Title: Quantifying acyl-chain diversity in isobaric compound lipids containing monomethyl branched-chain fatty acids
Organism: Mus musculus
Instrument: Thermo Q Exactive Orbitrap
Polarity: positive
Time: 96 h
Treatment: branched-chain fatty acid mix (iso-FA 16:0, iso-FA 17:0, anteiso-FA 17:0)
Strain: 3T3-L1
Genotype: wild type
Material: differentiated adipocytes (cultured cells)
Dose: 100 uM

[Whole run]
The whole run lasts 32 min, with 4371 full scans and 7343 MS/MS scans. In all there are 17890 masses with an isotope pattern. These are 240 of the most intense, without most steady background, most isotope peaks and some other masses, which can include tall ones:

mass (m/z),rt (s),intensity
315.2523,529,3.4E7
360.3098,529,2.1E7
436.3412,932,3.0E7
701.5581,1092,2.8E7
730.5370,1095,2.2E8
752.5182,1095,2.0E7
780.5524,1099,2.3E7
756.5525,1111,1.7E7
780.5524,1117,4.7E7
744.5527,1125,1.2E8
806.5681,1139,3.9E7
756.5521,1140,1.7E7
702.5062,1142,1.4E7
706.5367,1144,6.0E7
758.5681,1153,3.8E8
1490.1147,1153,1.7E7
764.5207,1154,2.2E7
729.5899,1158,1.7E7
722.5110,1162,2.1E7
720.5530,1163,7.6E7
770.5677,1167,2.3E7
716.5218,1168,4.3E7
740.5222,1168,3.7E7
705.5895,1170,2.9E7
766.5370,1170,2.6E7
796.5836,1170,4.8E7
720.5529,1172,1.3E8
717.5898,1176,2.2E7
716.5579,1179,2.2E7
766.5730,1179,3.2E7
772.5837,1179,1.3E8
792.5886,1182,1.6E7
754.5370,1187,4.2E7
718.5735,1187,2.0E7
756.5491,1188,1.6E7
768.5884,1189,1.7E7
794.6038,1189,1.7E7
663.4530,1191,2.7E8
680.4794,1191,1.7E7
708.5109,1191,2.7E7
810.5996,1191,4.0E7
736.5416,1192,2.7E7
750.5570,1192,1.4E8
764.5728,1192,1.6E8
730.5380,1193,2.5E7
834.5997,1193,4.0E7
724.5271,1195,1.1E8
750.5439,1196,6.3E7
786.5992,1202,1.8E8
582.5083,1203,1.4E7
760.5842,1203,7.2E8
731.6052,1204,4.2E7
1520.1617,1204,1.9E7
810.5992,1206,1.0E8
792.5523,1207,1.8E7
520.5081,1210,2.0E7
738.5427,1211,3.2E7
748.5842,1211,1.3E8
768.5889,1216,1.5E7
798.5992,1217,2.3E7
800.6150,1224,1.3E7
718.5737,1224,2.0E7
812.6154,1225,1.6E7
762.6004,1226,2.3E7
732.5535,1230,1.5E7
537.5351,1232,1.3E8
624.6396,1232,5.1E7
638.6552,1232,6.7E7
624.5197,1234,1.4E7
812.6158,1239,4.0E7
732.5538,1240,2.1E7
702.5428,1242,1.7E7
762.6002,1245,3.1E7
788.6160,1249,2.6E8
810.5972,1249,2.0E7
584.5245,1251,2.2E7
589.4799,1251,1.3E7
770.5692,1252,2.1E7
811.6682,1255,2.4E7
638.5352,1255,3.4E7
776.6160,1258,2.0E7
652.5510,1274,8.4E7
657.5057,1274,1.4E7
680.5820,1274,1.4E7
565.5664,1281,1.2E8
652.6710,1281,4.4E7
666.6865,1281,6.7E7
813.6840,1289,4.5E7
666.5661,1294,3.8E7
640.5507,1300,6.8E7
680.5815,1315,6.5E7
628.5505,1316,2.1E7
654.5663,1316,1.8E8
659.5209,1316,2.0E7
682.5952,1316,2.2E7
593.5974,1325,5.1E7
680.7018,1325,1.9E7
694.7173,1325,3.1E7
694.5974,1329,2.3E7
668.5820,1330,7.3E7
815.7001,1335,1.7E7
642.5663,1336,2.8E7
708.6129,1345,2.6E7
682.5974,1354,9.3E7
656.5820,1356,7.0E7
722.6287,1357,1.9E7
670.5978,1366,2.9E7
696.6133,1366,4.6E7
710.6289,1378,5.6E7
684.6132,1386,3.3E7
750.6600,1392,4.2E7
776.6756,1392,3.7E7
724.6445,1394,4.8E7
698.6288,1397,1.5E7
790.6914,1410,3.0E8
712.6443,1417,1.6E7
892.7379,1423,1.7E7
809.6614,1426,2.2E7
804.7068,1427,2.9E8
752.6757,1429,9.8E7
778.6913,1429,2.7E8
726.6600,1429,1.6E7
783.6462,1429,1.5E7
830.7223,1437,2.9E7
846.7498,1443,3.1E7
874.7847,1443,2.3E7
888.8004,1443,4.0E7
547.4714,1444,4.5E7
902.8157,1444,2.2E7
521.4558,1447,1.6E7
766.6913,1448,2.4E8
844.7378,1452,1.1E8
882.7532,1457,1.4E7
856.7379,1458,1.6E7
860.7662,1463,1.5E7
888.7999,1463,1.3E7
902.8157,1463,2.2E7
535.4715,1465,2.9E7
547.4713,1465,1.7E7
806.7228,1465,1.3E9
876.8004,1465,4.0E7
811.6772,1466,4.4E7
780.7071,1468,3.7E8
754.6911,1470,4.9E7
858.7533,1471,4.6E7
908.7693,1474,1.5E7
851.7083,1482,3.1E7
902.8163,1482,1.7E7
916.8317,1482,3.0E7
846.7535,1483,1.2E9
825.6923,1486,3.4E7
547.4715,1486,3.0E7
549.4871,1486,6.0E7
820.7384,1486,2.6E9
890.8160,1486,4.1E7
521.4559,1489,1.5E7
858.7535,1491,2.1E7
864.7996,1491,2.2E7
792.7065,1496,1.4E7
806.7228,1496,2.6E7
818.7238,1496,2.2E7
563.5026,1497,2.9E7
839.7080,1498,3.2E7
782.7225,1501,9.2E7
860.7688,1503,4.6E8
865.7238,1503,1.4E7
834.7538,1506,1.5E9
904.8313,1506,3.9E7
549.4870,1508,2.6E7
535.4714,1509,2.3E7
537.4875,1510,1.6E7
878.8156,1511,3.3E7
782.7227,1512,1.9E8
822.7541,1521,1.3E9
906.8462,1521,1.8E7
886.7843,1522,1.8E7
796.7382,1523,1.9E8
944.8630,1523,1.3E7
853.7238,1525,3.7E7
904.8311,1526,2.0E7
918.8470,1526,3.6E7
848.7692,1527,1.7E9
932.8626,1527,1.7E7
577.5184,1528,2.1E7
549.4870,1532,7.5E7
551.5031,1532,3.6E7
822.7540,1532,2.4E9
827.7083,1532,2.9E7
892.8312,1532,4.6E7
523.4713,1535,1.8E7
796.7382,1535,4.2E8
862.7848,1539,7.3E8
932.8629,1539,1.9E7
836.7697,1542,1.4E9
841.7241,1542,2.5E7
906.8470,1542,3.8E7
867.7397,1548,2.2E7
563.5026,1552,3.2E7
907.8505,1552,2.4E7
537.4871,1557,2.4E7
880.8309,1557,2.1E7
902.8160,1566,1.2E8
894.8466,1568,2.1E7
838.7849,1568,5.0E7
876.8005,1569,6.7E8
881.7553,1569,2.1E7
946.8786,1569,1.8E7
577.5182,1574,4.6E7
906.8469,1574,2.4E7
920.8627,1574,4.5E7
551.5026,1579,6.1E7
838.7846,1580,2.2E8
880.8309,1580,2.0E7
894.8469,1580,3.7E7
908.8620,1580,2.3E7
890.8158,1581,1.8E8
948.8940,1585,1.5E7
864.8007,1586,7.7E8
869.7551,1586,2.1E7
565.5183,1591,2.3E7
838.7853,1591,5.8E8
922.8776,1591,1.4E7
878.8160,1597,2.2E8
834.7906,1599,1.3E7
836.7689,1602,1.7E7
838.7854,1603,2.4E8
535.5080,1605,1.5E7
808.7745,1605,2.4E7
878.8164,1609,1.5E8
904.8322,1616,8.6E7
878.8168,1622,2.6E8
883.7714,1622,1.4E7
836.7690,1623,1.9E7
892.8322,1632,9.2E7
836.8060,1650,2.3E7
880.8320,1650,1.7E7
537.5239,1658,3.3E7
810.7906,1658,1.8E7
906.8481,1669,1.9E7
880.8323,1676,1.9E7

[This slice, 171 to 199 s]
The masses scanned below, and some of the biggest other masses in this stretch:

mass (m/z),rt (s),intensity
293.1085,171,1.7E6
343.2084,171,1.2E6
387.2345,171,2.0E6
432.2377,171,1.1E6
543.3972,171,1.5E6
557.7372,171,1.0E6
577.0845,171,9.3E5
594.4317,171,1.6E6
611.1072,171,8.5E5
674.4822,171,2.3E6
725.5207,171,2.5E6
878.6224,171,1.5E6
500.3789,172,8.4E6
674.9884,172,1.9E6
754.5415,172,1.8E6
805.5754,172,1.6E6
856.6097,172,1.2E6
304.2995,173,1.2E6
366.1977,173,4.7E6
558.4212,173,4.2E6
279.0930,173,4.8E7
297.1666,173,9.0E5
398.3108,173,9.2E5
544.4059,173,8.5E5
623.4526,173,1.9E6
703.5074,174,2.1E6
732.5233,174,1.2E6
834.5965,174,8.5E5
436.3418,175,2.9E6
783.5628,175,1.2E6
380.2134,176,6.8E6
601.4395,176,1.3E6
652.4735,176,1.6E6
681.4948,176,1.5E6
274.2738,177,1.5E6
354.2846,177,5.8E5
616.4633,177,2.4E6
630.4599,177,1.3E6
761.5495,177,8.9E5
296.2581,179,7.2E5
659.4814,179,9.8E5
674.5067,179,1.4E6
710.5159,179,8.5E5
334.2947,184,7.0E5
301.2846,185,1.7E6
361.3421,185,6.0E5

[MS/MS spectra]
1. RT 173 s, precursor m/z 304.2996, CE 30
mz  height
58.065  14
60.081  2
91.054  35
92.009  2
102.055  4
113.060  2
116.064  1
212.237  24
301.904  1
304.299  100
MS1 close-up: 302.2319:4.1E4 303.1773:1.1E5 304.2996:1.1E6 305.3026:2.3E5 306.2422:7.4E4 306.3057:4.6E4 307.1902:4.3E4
[M]+ of C21H38N: Benzododecinium, CCCCCCCCCCCC[N+](C)(C)Cc1ccccc1, or an isomer much like it. Estimated probability 0.95. Class: Benzene and substituted derivatives.
Annotated peaks:
  58.065 = C3H8N+
  60.081 = C3H10N+
  91.054 = C7H7+
  212.237 = C14H30N+ loss of C7H8
  304.299 = C21H38N+ precursor

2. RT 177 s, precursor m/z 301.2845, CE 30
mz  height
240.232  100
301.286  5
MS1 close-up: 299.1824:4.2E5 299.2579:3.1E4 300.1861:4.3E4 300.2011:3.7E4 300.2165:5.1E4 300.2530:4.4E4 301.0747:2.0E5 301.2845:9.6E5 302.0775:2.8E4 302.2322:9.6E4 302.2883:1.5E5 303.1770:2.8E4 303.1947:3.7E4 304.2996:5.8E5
[M+H]+ of C17H36N2O2; a weak lead is lauramidopropyl dimethylamine oxide, CCCCCCCCCCCC(=O)NCCC[N+](C)(C)[O-] or something close to it. Estimated probability 0.56.
Annotated peaks:
  240.232 = C15H30NO+ loss of C2H7NO
  301.286 = C17H37N2O2+ precursor

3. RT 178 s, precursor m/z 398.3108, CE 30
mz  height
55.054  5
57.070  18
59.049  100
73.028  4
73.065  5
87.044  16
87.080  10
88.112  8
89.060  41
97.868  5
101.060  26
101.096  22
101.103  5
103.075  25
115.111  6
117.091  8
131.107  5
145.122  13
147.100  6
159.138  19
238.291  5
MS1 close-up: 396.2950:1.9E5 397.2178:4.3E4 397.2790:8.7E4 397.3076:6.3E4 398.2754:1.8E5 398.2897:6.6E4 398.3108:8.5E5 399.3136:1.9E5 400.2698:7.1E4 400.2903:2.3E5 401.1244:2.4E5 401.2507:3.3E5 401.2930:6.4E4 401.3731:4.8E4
C19H44NO7+; most likely C19H40O7 as [M+NH4]+. No structure assigned. Estimated probability 0.95. Class: Organooxygen compounds.
Annotated peaks:
  55.054 = C4H7+
  57.070 = C4H9+
  59.049 = C3H7O+
  73.028 = C3H5O2+
  73.065 = C4H9O+
  87.044 = C4H7O2+
  87.080 = C5H11O+
  89.060 = C4H9O2+
  101.060 = C5H9O2+
  101.096 = C6H13O+
  103.075 = C5H11O2+
  115.111 = C7H15O+
  117.091 = C6H13O2+
  131.107 = C7H15O2+
  145.122 = C8H17O2+
  147.100 = C7H15O3+
  159.138 = C9H19O2+
Candidates for C19H40O7 [M+NH4]+, with the chance of each:
  CCCCOCCOCCOCCOCCOCCOCCOCCC, p=0.11
  not listed, p=0.89

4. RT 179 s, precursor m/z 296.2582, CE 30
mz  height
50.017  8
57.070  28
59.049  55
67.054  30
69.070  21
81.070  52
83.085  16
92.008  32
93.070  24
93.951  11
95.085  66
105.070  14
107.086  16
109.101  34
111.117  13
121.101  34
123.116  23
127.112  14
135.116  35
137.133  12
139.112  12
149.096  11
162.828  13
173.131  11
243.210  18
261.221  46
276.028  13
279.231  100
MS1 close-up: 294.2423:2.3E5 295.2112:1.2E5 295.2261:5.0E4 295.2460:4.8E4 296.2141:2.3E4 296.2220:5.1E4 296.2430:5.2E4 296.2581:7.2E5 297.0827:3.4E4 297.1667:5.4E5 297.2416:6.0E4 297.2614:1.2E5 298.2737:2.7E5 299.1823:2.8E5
Composition C18H34NO2+; not identified further. Estimated probability 1.00.
Annotated peaks:
  57.070 = C4H9+
  59.049 = C3H7O+
  67.054 = C5H7+
  69.070 = C5H9+
  81.070 = C6H9+
  83.085 = C6H11+
  93.070 = C7H9+
  95.085 = C7H11+
  105.070 = C8H9+
  107.086 = C8H11+ loss of C10H23NO2
  109.101 = C8H13+ loss of C10H21NO2
  111.117 = C8H15+ loss of C10H19NO2
  121.101 = C9H13+ loss of C9H21NO2
  123.116 = C9H15+ loss of C9H19NO2
  127.112 = C8H15O+ loss of C10H19NO
  135.116 = C10H15+ loss of C8H19NO2
  137.133 = C10H17+ loss of C8H17NO2
  139.112 = C9H15O+ loss of C9H19NO
  149.096 = C10H13O+
  243.210 = C18H27+ loss of 2 H2O + NH3
  261.221 = C18H29O+ loss of H2O + NH3
  279.231 = C18H31O2+ loss of NH3

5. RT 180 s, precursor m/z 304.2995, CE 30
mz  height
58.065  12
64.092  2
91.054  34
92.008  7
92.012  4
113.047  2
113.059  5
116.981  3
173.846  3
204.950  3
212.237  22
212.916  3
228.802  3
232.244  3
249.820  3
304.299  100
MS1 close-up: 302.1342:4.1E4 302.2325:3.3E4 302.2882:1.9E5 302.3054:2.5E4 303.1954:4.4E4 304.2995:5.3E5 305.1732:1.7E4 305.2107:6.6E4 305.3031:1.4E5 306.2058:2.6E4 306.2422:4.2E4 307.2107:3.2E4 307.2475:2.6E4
[M]+ of C21H38N: Benzododecinium, CCCCCCCCCCCC[N+](C)(C)Cc1ccccc1, or an isomer much like it. A better scan would help confirm this. Estimated probability 0.92.
Annotated peaks:
  58.065 = C3H8N+
  91.054 = C7H7+
  212.237 = C14H30N+ loss of C7H8
  304.299 = C21H38N+ precursor

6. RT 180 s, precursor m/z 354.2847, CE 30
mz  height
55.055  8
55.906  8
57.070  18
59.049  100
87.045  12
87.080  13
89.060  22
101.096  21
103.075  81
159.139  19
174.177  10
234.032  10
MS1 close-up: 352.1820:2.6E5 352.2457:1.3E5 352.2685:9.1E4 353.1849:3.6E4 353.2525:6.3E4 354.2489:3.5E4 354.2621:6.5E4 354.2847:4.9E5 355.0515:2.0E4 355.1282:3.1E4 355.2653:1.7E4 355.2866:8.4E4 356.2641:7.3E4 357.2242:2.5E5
C17H40NO6+; most likely C17H36O6 as [M+NH4]+. No structure assigned. Estimated probability 0.91. Class: Organooxygen compounds.
Annotated peaks:
  55.055 = C4H7+
  57.070 = C4H9+
  59.049 = C3H7O+
  87.045 = C4H7O2+
  87.080 = C5H11O+
  89.060 = C4H9O2+
  101.096 = C6H13O+
  103.075 = C5H11O2+
Candidates for C17H36O6 [M+NH4]+, with the chance of each:
  CCCCOCCOCCOCOCCOCCOCCCC, p=0.42
  not listed, p=0.58

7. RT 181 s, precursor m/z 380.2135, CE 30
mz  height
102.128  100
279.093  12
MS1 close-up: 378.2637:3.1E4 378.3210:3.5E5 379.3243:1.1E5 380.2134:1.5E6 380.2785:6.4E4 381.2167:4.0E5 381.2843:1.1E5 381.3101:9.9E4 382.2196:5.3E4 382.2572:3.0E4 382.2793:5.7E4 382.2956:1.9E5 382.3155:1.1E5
Low-mass fragments fit 102.128 C6H16N+.

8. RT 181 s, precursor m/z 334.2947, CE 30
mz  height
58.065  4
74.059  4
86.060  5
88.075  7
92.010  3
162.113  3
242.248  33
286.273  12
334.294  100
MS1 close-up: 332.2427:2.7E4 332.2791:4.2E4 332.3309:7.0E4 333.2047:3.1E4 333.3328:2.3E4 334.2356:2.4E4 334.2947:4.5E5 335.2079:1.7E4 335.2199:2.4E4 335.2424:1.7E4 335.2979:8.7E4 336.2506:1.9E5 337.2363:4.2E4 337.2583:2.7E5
Composition C18H40NO4+; not identified further. Estimated probability 0.99. Class: Organonitrogen compounds.
Annotated peaks:
  58.065 = C3H8N+
  74.059 = C3H8NO+
  86.060 = C4H8NO+
  88.075 = C4H10NO+
  162.113 = C7H16NO3+ loss of C11H24O
  242.248 = C15H32NO+ loss of C3H8O3
  286.273 = C17H36NO2+ loss of CH4O2
  334.294 = C18H40NO4+ precursor

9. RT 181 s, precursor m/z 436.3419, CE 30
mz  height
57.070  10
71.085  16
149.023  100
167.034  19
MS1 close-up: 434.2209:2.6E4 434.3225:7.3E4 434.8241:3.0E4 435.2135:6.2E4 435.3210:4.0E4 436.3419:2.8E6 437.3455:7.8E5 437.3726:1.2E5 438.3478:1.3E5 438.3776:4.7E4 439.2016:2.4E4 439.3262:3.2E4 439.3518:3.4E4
C26H46NO4+; most likely C26H42O4 as [M+NH4]+. No structure assigned. Estimated probability 0.93. Class: Benzene and substituted derivatives.
Annotated peaks:
  57.070 = C4H9+
  71.085 = C5H11+
  149.023 = C8H5O3+
  167.034 = C8H7O4+
Candidates for C26H42O4 [M+NH4]+, with the chance of each:
  Dinonyl phthalate, CCCCCCCCCOC(=O)c1ccccc1C(=O)OCCCCCCCCC, p=0.11
  Octyl decyl phthalate, CCCCCCCCCCOC(=O)c1ccccc1C(=O)OCCCCCCCC, p=0.05
  1-O-heptyl 2-O-undecyl benzene-1,2-dicarboxylate, CCCCCCCCCCCOC(=O)c1ccccc1C(=O)OCCCCCCC, p=0.04
  bis(2-ethylheptyl) benzene-1,2-dicarboxylate, CCCCCC(CC)COC(=O)c1ccccc1C(=O)OCC(CC)CCCCC, p=0.03
  not listed, p=0.77

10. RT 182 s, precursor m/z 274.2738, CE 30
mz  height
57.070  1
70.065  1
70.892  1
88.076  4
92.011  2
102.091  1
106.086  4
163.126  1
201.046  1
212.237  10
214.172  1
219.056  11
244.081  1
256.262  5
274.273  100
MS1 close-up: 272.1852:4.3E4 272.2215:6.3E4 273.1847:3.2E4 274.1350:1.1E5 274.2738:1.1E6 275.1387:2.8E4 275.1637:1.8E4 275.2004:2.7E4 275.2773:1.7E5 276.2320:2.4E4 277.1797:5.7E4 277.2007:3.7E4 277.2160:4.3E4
C16H36NO2+; most likely C16H35NO2 as [M+H]+. No structure assigned. Estimated probability 0.79.
Annotated peaks:
  57.070 = C4H9+
  70.065 = C4H8N+
  88.076 = C4H10NO+ loss of C12H26O
  102.091 = C5H12NO+ loss of C11H24O
  106.086 = C4H12NO2+ loss of C12H24
  212.237 = C14H30N+ loss of C2H6O2
  256.262 = C16H34NO+ loss of H2O
  274.273 = C16H36NO2+ precursor
Candidates, with the chance of each:
  Lauryldiethanolamine, CCCCCCCCCCCCN(CCO)CCO as [M+H]+, p=0.36
  Palmitic acid, CCCCCCCCCCCCCCCC(=O)O as [M+NH4]+, p=0.12
  not listed, p=0.52

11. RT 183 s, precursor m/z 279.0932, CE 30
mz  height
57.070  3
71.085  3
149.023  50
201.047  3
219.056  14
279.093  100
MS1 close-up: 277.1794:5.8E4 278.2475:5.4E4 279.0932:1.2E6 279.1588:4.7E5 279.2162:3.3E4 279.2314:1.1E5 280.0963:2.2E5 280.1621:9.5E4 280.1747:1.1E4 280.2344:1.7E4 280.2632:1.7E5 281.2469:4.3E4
Best ion formula, uncertain: C18H16OP+.

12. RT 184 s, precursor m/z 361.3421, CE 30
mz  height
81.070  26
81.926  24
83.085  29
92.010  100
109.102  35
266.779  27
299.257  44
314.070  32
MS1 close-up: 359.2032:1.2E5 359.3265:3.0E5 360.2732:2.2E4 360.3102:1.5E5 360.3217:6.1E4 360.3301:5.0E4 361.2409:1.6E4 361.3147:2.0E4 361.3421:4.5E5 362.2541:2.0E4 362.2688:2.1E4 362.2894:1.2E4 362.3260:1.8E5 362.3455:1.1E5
Low-mass fragments fit 83.085 C6H11+, 81.070 C6H9+.

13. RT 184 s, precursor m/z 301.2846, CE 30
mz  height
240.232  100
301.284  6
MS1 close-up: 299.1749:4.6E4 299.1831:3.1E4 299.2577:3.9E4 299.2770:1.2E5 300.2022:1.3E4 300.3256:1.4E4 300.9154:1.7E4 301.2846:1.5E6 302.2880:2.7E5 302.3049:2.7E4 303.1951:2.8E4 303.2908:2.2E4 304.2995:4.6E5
Composition C17H37N2O2+; not identified further. Estimated probability 0.97.
Annotated peaks:
  240.232 = C15H30NO+ loss of C2H7NO
  301.284 = C17H37N2O2+ precursor
Candidates for C17H36N2O2 [M+H]+, with the chance of each:
  lauramidopropyl dimethylamine oxide, CCCCCCCCCCCC(=O)NCCC[N+](C)(C)[O-], p=0.22
  not listed, p=0.78

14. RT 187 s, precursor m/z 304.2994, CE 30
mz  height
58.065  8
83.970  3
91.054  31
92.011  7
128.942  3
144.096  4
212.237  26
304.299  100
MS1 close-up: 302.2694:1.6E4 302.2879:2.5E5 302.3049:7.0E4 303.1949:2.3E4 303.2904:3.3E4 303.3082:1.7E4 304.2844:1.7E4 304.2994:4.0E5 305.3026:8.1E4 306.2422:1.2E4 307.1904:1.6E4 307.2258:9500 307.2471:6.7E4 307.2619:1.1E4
[M]+ of C21H38N: Benzododecinium, CCCCCCCCCCCC[N+](C)(C)Cc1ccccc1, or an isomer much like it. Estimated probability 0.94. Class: Benzene and substituted derivatives.
Annotated peaks:
  58.065 = C3H8N+
  91.054 = C7H7+
  212.237 = C14H30N+ loss of C7H8
  304.299 = C21H38N+ precursor

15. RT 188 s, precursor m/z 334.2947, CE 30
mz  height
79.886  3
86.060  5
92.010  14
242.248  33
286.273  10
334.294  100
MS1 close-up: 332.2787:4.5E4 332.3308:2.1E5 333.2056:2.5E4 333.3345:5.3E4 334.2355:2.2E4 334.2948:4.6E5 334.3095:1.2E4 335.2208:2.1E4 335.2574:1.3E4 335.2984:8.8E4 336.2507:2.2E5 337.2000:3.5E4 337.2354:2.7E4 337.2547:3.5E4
Composition C18H40NO4+; not identified further. A better scan would help confirm this.

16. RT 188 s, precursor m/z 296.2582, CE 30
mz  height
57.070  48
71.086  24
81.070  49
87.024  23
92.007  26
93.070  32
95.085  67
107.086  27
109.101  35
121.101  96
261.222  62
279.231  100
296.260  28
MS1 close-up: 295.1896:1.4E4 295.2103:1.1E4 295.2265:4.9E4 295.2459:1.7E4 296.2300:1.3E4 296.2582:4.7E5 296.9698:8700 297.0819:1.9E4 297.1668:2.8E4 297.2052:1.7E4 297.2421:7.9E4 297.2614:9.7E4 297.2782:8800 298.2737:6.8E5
Composition C18H34NO2+; not identified further. Estimated probability 1.00.
Annotated peaks:
  57.070 = C4H9+
  71.086 = C5H11+
  81.070 = C6H9+
  93.070 = C7H9+
  95.085 = C7H11+
  107.086 = C8H11+ loss of C10H23NO2
  109.101 = C8H13+ loss of C10H21NO2
  121.101 = C9H13+ loss of C9H21NO2
  279.231 = C18H31O2+ loss of NH3
  296.260 = C18H34NO2+ precursor

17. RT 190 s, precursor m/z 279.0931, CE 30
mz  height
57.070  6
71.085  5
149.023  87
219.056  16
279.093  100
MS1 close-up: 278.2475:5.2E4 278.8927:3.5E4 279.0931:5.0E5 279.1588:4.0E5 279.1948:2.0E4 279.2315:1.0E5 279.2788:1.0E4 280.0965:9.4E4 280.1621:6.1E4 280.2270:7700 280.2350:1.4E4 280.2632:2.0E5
Best ion formula, uncertain: C18H16OP+. Some main peaks are unassigned, so the spectrum may be mixed. The spectrum may be mixed.

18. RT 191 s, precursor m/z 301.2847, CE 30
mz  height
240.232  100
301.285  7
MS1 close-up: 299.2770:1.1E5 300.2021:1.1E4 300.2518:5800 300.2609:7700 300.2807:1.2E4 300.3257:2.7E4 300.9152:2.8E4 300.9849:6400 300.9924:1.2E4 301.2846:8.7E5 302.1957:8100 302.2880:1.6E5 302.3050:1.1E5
Composition C17H37N2O2+; not identified further. Estimated probability 0.96.
Annotated peaks:
  240.232 = C15H30NO+ loss of C2H7NO
  301.285 = C17H37N2O2+ precursor
Candidates for C17H36N2O2 [M+H]+, with the chance of each:
  lauramidopropyl dimethylamine oxide, CCCCCCCCCCCC(=O)NCCC[N+](C)(C)[O-], p=0.22
  N-[3-(2-hydroxyethylamino)propyl]dodecanamide, CCCCCCCCCCCC(=O)NCCCNCCO, p=0.04
  not listed, p=0.74

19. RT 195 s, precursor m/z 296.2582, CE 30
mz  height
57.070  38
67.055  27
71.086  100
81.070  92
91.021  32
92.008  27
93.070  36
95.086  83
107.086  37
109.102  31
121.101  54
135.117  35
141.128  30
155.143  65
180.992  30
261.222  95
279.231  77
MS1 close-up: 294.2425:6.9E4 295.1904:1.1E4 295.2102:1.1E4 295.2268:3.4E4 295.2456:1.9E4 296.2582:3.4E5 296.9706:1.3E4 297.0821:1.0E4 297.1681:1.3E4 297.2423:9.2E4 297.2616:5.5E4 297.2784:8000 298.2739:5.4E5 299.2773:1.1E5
Composition C18H34NO2+; not identified further. Estimated probability 1.00.
Annotated peaks:
  57.070 = C4H9+
  67.055 = C5H7+
  71.086 = C5H11+
  81.070 = C6H9+
  93.070 = C7H9+
  95.086 = C7H11+
  107.086 = C8H11+ loss of C10H23NO2
  109.102 = C8H13+ loss of C10H21NO2
  121.101 = C9H13+ loss of C9H21NO2
  135.117 = C10H15+ loss of C8H19NO2
  155.143 = C10H19O+ loss of C8H15NO
  279.231 = C18H31O2+ loss of NH3

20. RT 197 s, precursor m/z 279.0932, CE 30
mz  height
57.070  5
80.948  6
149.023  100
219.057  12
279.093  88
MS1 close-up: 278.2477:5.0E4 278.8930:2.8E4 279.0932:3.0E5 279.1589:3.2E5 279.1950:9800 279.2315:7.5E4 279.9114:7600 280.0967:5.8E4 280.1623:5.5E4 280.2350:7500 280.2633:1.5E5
Best ion formula, uncertain: C18H16OP+. The call may need more than this one scan. Some main peaks are unassigned, so the spectrum may be mixed. The spectrum may be mixed.

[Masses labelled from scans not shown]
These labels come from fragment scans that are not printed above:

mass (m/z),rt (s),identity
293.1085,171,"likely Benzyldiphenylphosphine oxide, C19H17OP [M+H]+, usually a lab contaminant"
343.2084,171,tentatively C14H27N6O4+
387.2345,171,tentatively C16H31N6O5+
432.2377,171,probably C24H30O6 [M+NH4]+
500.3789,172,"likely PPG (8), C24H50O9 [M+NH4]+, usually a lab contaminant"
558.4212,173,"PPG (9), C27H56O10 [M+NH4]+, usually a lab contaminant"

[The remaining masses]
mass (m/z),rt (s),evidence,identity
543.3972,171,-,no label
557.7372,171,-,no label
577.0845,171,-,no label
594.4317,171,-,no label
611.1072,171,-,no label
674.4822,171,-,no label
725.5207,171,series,"probably an ethoxylated polymer, one of a series 44.026 Da apart in neutral mass"
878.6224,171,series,"probably an ethoxylated polymer, one of a series 44.026 Da apart in neutral mass"
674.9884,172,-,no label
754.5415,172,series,"probably an ethoxylated polymer, one of a series 44.026 Da apart in neutral mass"
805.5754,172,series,"probably an ethoxylated polymer, one of a series 44.026 Da apart in neutral mass"
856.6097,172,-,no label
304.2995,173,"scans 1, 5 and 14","Benzododecinium or an isomer, C21H38N [M]+, usually a lab contaminant"
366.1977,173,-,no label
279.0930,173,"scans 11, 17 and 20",tentatively C18H16OP+
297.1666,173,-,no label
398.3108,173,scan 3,probably C19H40O7 [M+NH4]+
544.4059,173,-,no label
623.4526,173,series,"probably an ethoxylated polymer, one of a series 44.026 Da apart in neutral mass"
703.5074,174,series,"probably an ethoxylated polymer, one of a series 44.026 Da apart in neutral mass"
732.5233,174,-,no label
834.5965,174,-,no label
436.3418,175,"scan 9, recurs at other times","probably C26H42O4 [M+NH4]+ (perhaps background, or a peak's tail)"
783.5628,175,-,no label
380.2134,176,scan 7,no label
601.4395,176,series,"probably an ethoxylated polymer, one of a series 44.026 Da apart in neutral mass"
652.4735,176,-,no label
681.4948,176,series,"probably an ethoxylated polymer, one of a series 44.026 Da apart in neutral mass"
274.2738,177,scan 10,probably C16H35NO2 [M+H]+
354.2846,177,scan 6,probably C17H36O6 [M+NH4]+
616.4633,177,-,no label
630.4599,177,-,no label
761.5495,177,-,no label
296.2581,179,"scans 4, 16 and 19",C18H34NO2+
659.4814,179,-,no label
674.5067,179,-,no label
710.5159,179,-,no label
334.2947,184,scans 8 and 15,C18H40NO4+
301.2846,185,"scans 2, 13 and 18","tentatively lauramidopropyl dimethylamine oxide or an isomer, C17H36N2O2 [M+H]+, usually a lab contaminant"
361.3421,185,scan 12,no label